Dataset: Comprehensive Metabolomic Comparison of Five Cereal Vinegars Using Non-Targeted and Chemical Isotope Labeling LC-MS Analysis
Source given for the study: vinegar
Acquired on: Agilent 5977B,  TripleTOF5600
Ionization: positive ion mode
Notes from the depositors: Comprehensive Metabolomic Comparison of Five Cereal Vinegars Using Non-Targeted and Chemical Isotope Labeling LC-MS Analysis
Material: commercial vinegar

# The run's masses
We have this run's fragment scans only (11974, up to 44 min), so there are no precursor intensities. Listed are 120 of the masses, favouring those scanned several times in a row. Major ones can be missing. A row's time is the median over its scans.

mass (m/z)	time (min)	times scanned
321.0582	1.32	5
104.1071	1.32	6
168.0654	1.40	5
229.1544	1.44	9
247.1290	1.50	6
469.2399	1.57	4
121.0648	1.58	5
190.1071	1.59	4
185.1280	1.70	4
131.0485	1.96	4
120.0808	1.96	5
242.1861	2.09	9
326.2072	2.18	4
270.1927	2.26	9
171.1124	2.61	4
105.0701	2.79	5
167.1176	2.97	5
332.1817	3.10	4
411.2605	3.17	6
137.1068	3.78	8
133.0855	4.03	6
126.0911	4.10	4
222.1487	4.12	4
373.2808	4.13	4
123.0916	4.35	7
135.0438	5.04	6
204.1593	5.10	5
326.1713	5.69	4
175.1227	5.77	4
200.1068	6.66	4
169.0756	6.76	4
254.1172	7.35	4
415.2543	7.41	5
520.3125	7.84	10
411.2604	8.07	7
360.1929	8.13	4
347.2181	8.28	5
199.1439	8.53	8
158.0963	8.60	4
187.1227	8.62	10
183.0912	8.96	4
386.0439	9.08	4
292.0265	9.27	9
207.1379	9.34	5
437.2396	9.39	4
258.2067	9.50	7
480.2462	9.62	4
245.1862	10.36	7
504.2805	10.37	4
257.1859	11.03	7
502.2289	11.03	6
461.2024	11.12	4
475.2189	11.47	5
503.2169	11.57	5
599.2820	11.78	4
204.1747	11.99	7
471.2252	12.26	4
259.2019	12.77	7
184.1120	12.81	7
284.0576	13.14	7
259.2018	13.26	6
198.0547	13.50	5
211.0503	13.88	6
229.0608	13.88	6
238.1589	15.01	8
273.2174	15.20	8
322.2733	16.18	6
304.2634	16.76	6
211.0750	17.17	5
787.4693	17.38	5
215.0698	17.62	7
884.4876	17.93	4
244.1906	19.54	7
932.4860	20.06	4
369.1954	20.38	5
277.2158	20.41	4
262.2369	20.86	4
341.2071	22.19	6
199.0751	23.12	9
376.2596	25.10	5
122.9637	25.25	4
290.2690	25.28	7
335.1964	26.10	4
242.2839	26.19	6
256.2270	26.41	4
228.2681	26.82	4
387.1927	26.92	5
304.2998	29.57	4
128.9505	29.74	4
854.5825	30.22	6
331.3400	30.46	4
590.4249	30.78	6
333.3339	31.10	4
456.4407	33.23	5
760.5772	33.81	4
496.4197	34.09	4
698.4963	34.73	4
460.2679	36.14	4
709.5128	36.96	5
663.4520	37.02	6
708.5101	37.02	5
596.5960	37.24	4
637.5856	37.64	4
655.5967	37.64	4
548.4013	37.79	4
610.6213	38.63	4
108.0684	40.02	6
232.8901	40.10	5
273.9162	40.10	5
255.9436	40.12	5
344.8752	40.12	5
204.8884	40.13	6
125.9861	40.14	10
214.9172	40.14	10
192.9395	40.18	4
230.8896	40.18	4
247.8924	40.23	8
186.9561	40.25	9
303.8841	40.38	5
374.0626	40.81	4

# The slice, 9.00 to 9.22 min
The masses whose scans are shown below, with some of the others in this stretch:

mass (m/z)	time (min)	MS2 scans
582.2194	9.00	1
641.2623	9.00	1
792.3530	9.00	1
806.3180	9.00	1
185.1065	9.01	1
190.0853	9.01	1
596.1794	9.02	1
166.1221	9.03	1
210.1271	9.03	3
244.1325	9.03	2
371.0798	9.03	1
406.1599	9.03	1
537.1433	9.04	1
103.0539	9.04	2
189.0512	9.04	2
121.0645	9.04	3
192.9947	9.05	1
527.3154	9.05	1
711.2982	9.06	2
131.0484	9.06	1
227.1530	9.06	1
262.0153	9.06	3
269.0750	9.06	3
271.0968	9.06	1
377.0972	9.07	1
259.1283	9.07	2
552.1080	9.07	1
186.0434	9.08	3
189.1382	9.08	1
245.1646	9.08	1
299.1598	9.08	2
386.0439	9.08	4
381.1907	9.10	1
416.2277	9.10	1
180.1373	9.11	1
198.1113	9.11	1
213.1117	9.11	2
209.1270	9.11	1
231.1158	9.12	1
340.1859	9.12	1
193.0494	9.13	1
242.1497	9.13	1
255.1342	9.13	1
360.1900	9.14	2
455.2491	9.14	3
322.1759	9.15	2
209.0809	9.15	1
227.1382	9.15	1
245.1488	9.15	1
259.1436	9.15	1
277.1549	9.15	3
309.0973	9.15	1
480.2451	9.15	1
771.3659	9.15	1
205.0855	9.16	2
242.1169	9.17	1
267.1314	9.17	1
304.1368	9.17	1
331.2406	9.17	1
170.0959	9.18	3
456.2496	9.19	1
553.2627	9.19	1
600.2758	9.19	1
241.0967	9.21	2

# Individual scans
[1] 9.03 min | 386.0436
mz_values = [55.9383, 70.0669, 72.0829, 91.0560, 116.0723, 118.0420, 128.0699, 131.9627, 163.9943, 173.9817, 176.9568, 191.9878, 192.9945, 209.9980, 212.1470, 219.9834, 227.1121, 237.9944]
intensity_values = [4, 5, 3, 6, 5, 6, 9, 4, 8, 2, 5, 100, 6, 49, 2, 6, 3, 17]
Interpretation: Candidate ion formulas, none certain: C15H11F3N3O4S+, score 0.17. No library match.

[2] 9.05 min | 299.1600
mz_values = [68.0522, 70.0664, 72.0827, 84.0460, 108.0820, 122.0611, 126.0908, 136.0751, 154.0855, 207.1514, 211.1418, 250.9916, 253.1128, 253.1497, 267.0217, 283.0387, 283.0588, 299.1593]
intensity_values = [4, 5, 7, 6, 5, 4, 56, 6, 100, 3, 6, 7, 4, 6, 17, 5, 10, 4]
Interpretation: Fragments with one fitting formula: 70.0664 C4H8N+. Candidate ion formulas, none certain: C14H23N2O5+, score 0.25. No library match.

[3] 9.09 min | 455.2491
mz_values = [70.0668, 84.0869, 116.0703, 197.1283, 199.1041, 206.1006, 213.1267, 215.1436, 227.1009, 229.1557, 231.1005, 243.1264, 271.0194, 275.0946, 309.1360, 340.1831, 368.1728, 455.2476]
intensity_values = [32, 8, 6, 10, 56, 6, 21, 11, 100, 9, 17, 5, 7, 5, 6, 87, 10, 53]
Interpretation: Likely formula C21H34N4O7 ([M+H]+, ion C21H35N4O7+). Class: Polypeptides.
Assigned peaks:
116.0703 = C5H10NO2+
197.1283 = C10H17N2O2+
199.1041 = C4H15N4O5+
213.1267 = C15H17O+
215.1436 = C15H19O+
229.1557 = C11H21N2O3+
368.1728 = C18H26NO7+
455.2476 = precursor
Ranked candidates for C21H34N4O7 [M+H]+:
7% CCC(C)C(NC(=O)C(CCC(=O)O)NC(=O)C1CCCN1)C(=O)N1CCCC1C(=O)O (in silico)
4% CC(C)CC(NC(=O)C(CCC(=O)O)NC(=O)C1CCCN1)C(=O)N1CCCC1C(=O)O (in silico)
89% something else

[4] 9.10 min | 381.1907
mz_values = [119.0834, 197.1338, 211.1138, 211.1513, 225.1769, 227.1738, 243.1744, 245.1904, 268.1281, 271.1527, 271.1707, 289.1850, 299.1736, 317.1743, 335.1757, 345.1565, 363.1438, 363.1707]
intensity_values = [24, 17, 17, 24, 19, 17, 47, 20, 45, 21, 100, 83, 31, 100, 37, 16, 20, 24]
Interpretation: Losses from the precursor: CH2O2 + H2O to 317.1743. Formula: undetermined. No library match.

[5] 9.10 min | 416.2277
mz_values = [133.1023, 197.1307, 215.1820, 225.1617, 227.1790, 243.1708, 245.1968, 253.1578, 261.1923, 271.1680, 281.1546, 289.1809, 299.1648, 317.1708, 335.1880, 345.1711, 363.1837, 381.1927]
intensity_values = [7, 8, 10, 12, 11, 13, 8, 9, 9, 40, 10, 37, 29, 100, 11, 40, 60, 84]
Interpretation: Likely formula C20H30O8 ([M+NH4]+, ion C20H34NO8+).
Assigned peaks:
133.1023 = C10H13+
227.1790 = C17H23+
253.1578 = C18H21O+
271.1680 = C18H23O2+
281.1546 = C19H21O2+
289.1809 = C18H25O3+
299.1648 = C19H23O3+
335.1880 = C19H27O5+
345.1711 = C20H25O5+
381.1927 = C20H29O7+

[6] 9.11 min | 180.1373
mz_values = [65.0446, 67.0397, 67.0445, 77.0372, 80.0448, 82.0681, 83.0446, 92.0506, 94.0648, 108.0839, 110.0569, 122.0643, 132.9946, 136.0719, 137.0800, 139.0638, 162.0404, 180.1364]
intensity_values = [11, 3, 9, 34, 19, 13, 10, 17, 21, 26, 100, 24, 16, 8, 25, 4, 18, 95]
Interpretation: Fragments with one fitting formula: 94.0648 C6H8N+. Formula: undetermined. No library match.

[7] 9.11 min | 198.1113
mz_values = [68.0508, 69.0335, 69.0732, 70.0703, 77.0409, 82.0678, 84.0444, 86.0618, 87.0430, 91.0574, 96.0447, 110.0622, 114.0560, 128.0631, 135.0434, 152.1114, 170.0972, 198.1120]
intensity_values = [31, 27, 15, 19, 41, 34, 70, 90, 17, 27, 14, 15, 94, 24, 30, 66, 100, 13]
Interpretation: Best ion formula, uncertain: C10H16NO3+. This spectrum alone may not be enough to confirm it. Much of the strong signal is not assigned to this ion.

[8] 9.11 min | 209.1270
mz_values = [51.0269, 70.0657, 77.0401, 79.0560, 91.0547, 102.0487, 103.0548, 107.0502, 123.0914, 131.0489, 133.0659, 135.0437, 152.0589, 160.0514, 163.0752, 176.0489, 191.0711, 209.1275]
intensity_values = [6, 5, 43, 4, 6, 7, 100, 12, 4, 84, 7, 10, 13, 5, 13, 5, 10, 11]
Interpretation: Best ion formula, uncertain: C11H17N2O2+.
Assigned peaks:
70.0657 = C4H8N+
91.0547 = C7H7+
103.0548 = C8H7+
107.0502 = C7H7O+
123.0914 = C7H11N2+
131.0489 = C9H7O+
133.0659 = C9H9O+
135.0437 = C8H7O2+
152.0589 = C7H8N2O2+•
163.0752 = C10H11O2+
209.1275 = precursor

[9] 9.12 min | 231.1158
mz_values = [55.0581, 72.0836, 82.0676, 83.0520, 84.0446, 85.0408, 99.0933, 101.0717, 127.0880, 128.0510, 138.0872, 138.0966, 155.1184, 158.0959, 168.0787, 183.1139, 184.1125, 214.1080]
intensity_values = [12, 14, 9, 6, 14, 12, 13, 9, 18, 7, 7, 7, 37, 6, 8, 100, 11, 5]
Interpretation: Best ion formula, uncertain: C10H19N2O2S+. This spectrum alone may not be enough to confirm it.
Assigned peaks:
84.0446 = C4H6NO+
85.0408 = C3H5N2O+
101.0717 = C4H9N2O+
155.1184 = C8H15N2O+
183.1139 = C9H15N2O2+
Ranked candidates for C10H18N2O2S [M+H]+:
51% 3-(2-methylsulfanylethyl)-6-propan-2-ylpiperazine-2,5-dione, CSCCC1NC(=O)C(C(C)C)NC1=O
49% something else

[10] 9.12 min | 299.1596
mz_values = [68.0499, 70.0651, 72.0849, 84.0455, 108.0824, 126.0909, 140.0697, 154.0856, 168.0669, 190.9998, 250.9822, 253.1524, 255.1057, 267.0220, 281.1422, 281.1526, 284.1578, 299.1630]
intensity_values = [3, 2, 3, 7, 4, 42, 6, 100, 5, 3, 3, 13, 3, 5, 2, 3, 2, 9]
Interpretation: Likely formula C14H22N2O5 ([M+H]+, ion C14H23N2O5+). Class: Carboxylic acids and derivatives.
Assigned peaks:
84.0455 = C4H6NO+
126.0909 = C7H12NO+
140.0697 = C7H10NO2+
154.0856 = C8H12NO2+
168.0669 = C8H10NO3+
299.1630 = precursor

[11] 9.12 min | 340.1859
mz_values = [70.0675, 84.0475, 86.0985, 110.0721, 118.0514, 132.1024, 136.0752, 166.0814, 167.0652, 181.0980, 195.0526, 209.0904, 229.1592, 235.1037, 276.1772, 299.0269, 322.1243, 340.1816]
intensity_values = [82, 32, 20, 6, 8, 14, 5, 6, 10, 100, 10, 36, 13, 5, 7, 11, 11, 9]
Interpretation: The ion is C16H26N3O5+. This ion alone may not settle the call.

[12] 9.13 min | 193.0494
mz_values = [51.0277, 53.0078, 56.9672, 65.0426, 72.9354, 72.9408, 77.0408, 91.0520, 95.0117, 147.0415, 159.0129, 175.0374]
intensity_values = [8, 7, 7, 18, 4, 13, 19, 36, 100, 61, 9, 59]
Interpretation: Best ion formula, uncertain: C10H9O4+. This spectrum alone may not be enough to confirm it.

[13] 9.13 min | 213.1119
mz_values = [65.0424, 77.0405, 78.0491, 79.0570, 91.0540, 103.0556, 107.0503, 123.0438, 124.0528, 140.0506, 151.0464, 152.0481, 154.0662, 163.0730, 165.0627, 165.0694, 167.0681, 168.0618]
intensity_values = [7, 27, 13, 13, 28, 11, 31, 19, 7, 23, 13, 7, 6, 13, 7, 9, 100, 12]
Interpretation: Likely formula C11H16O4 ([M+H]+, ion C11H17O4+). Much of the strong signal is not assigned to this ion.

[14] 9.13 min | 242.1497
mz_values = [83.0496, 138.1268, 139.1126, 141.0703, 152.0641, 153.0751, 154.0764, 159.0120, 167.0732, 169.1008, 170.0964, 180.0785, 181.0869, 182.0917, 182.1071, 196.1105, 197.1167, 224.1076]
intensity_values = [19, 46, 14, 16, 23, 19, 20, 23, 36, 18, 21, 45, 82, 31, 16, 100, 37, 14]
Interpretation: Fragments with one fitting formula: 139.1126 C9H15O+. Candidate ion formulas, none certain: C11H20N3O3+, score 0.23. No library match.

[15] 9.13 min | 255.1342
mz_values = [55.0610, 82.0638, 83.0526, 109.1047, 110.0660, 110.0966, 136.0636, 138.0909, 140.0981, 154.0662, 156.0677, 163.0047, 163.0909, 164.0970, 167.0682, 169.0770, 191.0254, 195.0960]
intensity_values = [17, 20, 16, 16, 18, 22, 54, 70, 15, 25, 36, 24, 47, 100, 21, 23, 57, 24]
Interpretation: Fragments with one fitting formula: 110.0966 C7H12N+. Formula: undetermined. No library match.

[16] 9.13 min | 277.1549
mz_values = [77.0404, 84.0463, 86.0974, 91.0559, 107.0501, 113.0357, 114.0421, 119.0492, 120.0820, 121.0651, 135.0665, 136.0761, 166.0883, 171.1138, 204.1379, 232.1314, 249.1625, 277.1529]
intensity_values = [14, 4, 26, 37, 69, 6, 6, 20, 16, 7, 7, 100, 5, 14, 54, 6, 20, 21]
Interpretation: [M+H]+ of C15H20N2O3. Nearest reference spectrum Cyclo(Tyr-Leu), CC(C)CC1NC(=O)C(Cc2ccc(O)cc2)NC1=O; the fit is partial, so an isomer is as likely. Class: Organic acids and derivatives / Carboxylic acids and derivatives.
Assigned peaks:
86.0974 = C5H12N+
107.0501 = C7H7O+
113.0357 = C4H5N2O2+
119.0492 = C8H7O+
121.0651 = C8H9O+
136.0761 = C8H10NO+
171.1138 = C8H15N2O2+
204.1379 = C13H18NO+
277.1529 = precursor

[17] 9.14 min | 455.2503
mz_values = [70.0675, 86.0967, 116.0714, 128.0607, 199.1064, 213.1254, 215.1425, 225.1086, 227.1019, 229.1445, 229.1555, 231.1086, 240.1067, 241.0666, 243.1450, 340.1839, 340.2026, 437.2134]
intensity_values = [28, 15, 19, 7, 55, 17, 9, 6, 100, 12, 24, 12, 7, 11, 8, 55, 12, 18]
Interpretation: Likely formula C21H34N4O7 ([M+H]+, ion C21H35N4O7+). Class: Polypeptides.
Assigned peaks:
86.0967 = C5H12N+
116.0714 = C5H10NO2+
213.1254 = C13H15N3+•
215.1425 = C15H19O+
225.1086 = C7H17N2O6+
227.1019 = C10H15N2O4+
229.1555 = C11H21N2O3+
231.1086 = C8H15N4O4+
243.1450 = C10H19N4O3+
340.2026 = C20H26N3O2+
437.2134 = C21H31N3O7+•
Ranked candidates for C21H34N4O7 [M+H]+:
7% CCC(C)C(NC(=O)C(CCC(=O)O)NC(=O)C1CCCN1)C(=O)N1CCCC1C(=O)O (in silico)
4% CC(C)CC(NC(=O)C(CCC(=O)O)NC(=O)C1CCCN1)C(=O)N1CCCC1C(=O)O (in silico)
89% something else

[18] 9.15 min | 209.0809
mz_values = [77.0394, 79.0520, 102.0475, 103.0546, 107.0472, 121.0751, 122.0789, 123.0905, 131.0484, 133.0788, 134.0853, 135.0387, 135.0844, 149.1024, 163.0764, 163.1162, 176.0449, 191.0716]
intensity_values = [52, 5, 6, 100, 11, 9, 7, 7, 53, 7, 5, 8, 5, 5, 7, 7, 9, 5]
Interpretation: Best ion formula, uncertain: C11H13O4+. This spectrum alone may not be enough to confirm it.
Assigned peaks:
77.0394 = C6H5+
103.0546 = C8H7+
131.0484 = C9H7O+
163.0764 = C10H11O2+
191.0716 = C11H11O3+
Ranked candidates:
11% 5-(3,4-Dihydroxybenzyl)-4,5-dihydrofuran-2(3H)-one, O=C1CCC(Cc2ccc(O)c(O)c2)O1 as [M+H]+
3% 4-Hydroxy-(3',4'-dihydroxyphenyl)-valeric acid, O=C(O)CCC(O)Cc1ccc(O)c(O)c1 as [M+H-H2O]+
86% something else

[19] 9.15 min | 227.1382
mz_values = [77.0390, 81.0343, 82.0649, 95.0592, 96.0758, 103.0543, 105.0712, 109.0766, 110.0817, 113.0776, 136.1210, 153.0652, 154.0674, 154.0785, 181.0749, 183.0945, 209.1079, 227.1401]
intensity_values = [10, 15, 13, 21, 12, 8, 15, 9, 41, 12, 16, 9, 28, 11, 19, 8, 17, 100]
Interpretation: Fragments with one fitting formula: 109.0766 C6H9N2+, 82.0649 C5H8N+, 81.0343 C5H5O+, 77.0390 C6H5+. Formula: undetermined. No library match.

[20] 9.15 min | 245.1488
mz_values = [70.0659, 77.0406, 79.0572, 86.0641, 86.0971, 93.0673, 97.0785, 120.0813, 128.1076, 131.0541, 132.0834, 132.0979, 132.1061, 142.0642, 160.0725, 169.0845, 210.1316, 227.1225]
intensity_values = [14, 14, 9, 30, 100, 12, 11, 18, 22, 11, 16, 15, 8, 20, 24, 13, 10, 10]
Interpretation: Best ion formula, uncertain: C11H21N2O4+. Class: Carboxylic acids and derivatives.
Assigned peaks:
70.0659 = C4H8N+
86.0971 = C5H12N+
120.0813 = C8H10N+
128.1076 = C7H14NO+
142.0642 = C10H8N+

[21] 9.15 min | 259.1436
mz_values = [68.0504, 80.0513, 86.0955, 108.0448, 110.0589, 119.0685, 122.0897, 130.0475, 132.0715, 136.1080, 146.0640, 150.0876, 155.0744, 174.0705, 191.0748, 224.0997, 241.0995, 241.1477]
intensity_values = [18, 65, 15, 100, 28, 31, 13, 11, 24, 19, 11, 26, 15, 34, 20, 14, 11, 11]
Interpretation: Fragments with one fitting formula: 86.0955 C5H12N+, 68.0504 C4H6N+. Possible markers: 86.0955 (leucine or isoleucine immonium). Formula: undetermined. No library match.

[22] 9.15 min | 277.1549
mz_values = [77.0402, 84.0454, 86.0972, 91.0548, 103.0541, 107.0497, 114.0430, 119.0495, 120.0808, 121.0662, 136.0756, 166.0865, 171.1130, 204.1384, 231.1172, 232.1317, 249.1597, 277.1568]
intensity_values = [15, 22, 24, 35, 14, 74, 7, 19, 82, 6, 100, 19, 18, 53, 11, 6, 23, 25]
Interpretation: The ion is C15H21N2O3+. Class: Carboxylic acids and derivatives.
Assigned peaks:
84.0454 = C4H6NO+
86.0972 = C5H12N+
91.0548 = C7H7+
103.0541 = C8H7+
107.0497 = C7H7O+
119.0495 = C8H7O+
120.0808 = C8H10N+
136.0756 = C8H10NO+
166.0865 = C9H12NO2+
171.1130 = C8H15N2O2+
204.1384 = C13H18NO+
249.1597 = C14H21N2O2+
277.1568 = precursor
Ranked candidates:
21% Cyclo(Tyr-Leu), CC(C)CC1NC(=O)C(Cc2ccc(O)cc2)NC1=O as [M+H]+
21% CCC(C)C1NC(=O)C(Cc2ccc(O)cc2)NC1=O as [M+H]+
3% H-Leu-Tyr-OH, CC(C)CC(N)C(=O)NC(Cc1ccc(O)cc1)C(=O)O as [M+H-H2O]+
55% something else

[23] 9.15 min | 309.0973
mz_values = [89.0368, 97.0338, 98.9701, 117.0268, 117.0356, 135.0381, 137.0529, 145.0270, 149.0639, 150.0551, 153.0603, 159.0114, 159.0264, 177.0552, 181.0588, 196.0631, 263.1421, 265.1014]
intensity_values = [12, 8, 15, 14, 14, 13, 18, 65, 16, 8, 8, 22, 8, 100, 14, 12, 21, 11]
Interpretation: Likely formula C15H16O7 ([M+H]+, ion C15H17O7+).

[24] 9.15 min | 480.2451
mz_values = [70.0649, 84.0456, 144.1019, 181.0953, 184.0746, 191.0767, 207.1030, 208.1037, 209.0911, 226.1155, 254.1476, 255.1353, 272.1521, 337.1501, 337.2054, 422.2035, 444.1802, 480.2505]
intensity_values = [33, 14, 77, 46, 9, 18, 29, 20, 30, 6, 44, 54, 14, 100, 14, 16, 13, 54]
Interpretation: Fragments with one fitting formula: 84.0456 C4H6NO+, 70.0649 C4H8N+. Possible markers: 70.0649 (proline immonium). Formula: undetermined. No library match.

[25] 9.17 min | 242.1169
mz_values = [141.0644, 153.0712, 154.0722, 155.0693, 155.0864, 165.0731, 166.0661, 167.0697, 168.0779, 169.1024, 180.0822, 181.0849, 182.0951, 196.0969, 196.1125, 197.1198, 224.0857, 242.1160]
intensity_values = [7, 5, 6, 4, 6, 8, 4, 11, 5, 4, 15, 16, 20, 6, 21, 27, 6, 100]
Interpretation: Likely formula C15H15NO2 ([M+H]+, ion C15H16NO2+).

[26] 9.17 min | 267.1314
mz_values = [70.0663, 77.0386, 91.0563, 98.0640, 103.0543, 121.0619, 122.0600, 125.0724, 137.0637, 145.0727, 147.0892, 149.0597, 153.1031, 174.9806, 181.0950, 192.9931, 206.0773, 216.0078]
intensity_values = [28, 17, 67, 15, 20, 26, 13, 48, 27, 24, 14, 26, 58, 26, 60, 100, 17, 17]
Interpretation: Fragments with one fitting formula: 153.1031 C8H13N2O+, 70.0663 C4H8N+. Possible markers: 70.0663 (proline immonium). Formula: undetermined. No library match.

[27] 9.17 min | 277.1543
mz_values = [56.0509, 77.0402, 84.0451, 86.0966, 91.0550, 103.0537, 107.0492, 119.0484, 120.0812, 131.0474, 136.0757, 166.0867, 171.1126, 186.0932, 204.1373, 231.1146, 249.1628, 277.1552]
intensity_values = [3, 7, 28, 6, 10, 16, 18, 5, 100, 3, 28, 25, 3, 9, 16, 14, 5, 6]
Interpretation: The ion is C15H21N2O3+.
Assigned peaks:
84.0451 = C4H6NO+
86.0966 = C5H12N+
91.0550 = C7H7+
103.0537 = C8H7+
107.0492 = C7H7O+
119.0484 = C8H7O+
120.0812 = C8H10N+
136.0757 = C8H10NO+
166.0867 = C9H12NO2+
204.1373 = C13H18NO+
231.1146 = C13H15N2O2+
277.1552 = precursor
Ranked candidates:
21% Cyclo(Tyr-Leu), CC(C)CC1NC(=O)C(Cc2ccc(O)cc2)NC1=O as [M+H]+
21% CCC(C)C1NC(=O)C(Cc2ccc(O)cc2)NC1=O as [M+H]+
3% H-Leu-Tyr-OH, CC(C)CC(N)C(=O)NC(Cc1ccc(O)cc1)C(=O)O as [M+H-H2O]+
55% something else

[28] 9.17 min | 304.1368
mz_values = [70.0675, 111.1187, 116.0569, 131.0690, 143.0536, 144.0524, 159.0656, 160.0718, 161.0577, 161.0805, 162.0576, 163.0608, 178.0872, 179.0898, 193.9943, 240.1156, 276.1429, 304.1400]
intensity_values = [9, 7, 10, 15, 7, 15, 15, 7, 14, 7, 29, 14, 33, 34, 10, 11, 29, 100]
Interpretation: Losses from the precursor: CO to 276.1429. Formula: undetermined. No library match.

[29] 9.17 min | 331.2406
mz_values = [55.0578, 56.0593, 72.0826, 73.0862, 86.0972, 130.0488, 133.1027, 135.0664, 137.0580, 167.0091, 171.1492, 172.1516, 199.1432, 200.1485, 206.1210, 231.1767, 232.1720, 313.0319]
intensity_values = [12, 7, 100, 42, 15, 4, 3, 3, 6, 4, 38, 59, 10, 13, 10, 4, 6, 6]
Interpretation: Best ion formula, uncertain: C16H32N3O4+. What was isolated is the M+1 isotope of that ion.

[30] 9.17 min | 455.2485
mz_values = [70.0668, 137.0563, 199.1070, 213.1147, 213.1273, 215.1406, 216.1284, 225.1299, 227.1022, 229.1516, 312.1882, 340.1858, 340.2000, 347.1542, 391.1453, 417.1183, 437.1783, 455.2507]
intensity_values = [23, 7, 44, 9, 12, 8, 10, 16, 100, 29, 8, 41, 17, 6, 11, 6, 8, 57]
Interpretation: Likely formula C21H34N4O7 ([M+H]+, ion C21H35N4O7+). Class: Polypeptides.
Assigned peaks:
137.0563 = C3H9N2O4+
199.1070 = C9H15N2O3+
213.1147 = C12H13N4+
213.1273 = C15H17O+
215.1406 = C10H19N2O3+
227.1022 = C10H15N2O4+
340.1858 = C16H26N3O5+
340.2000 = C17H28N2O5+•
347.1542 = C13H23N4O7+
455.2507 = precursor
Ranked candidates for C21H34N4O7 [M+H]+:
7% CCC(C)C(NC(=O)C(CCC(=O)O)NC(=O)C1CCCN1)C(=O)N1CCCC1C(=O)O (in silico)
4% CC(C)CC(NC(=O)C(CCC(=O)O)NC(=O)C1CCCN1)C(=O)N1CCCC1C(=O)O (in silico)
89% something else

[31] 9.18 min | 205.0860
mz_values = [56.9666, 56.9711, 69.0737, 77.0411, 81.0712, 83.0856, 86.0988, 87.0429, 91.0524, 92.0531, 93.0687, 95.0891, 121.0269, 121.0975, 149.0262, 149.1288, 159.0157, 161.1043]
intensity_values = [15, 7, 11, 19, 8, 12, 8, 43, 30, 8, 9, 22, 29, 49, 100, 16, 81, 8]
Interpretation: Best ion formula, uncertain: C12H13O3+. This spectrum alone may not be enough to confirm it. Much of the strong signal is not assigned to this ion.

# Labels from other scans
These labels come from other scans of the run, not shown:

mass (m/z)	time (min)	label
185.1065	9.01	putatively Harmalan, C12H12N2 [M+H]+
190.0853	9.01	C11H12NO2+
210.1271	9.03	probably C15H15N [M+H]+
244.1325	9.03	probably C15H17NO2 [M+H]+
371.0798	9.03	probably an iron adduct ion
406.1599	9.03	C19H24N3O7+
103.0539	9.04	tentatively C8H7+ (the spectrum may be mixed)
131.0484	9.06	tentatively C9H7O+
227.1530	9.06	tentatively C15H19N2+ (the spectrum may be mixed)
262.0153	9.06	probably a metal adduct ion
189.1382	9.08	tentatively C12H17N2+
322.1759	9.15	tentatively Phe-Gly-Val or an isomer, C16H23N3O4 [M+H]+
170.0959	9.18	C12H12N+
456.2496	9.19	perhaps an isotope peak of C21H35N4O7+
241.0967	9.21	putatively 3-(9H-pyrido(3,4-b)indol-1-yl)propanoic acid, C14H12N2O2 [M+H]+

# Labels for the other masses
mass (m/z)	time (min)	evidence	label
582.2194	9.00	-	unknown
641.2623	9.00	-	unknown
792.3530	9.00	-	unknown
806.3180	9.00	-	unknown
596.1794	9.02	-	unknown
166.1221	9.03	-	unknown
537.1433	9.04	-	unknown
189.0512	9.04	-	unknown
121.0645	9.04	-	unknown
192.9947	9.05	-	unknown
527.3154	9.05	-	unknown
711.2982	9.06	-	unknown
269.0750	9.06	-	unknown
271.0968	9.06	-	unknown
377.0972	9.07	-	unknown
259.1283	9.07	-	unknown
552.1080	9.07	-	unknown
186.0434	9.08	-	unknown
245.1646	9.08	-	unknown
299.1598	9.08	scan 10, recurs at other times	probably C14H22N2O5 [M+H]+ (perhaps background, or a peak's tail)
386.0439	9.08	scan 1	unknown
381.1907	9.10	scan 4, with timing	probably [M+H-H2O]+ of the molecule that gives 416.2277 (C20H30O8)
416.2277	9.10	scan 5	probably C20H30O8 [M+NH4]+
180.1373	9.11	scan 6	unknown
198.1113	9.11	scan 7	tentatively C10H16NO3+ (the spectrum may be mixed)
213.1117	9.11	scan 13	probably C11H16O4 [M+H]+ (the spectrum may be mixed)
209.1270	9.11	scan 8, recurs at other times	tentatively C11H17N2O2+ (perhaps background, or a peak's tail)
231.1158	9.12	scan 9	tentatively C10H19N2O2S+
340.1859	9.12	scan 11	probably C16H26N3O5+
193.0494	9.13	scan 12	tentatively C10H9O4+
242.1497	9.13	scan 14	unknown
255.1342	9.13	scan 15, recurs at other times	unknown (perhaps background, or a peak's tail)
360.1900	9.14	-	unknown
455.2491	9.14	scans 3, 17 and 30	probably C21H34N4O7 [M+H]+
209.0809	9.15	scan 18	tentatively C11H13O4+
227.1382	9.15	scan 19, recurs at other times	unknown (perhaps background, or a peak's tail)
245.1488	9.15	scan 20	tentatively C11H21N2O4+
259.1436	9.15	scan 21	unknown
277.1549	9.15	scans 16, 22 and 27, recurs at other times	tentatively Cyclo(Tyr-Leu) or an isomer, C15H20N2O3 [M+H]+ (perhaps background, or a peak's tail)
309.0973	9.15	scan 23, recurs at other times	probably C15H16O7 [M+H]+ (perhaps background, or a peak's tail)
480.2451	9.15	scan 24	unknown
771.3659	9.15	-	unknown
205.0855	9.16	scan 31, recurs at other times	tentatively C12H13O3+ (the spectrum may be mixed) (perhaps background, or a peak's tail)
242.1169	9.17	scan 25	probably C15H15NO2 [M+H]+
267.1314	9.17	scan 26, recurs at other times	unknown (perhaps background, or a peak's tail)
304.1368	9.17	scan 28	unknown
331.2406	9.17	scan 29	perhaps an isotope peak of C16H32N3O4+
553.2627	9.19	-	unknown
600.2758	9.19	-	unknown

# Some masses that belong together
- At 9.10 min, 2 masses probably come from one molecule, C20H30O8: 416.2277 [M+NH4]+ and 381.1907 [M+H-H2O]+.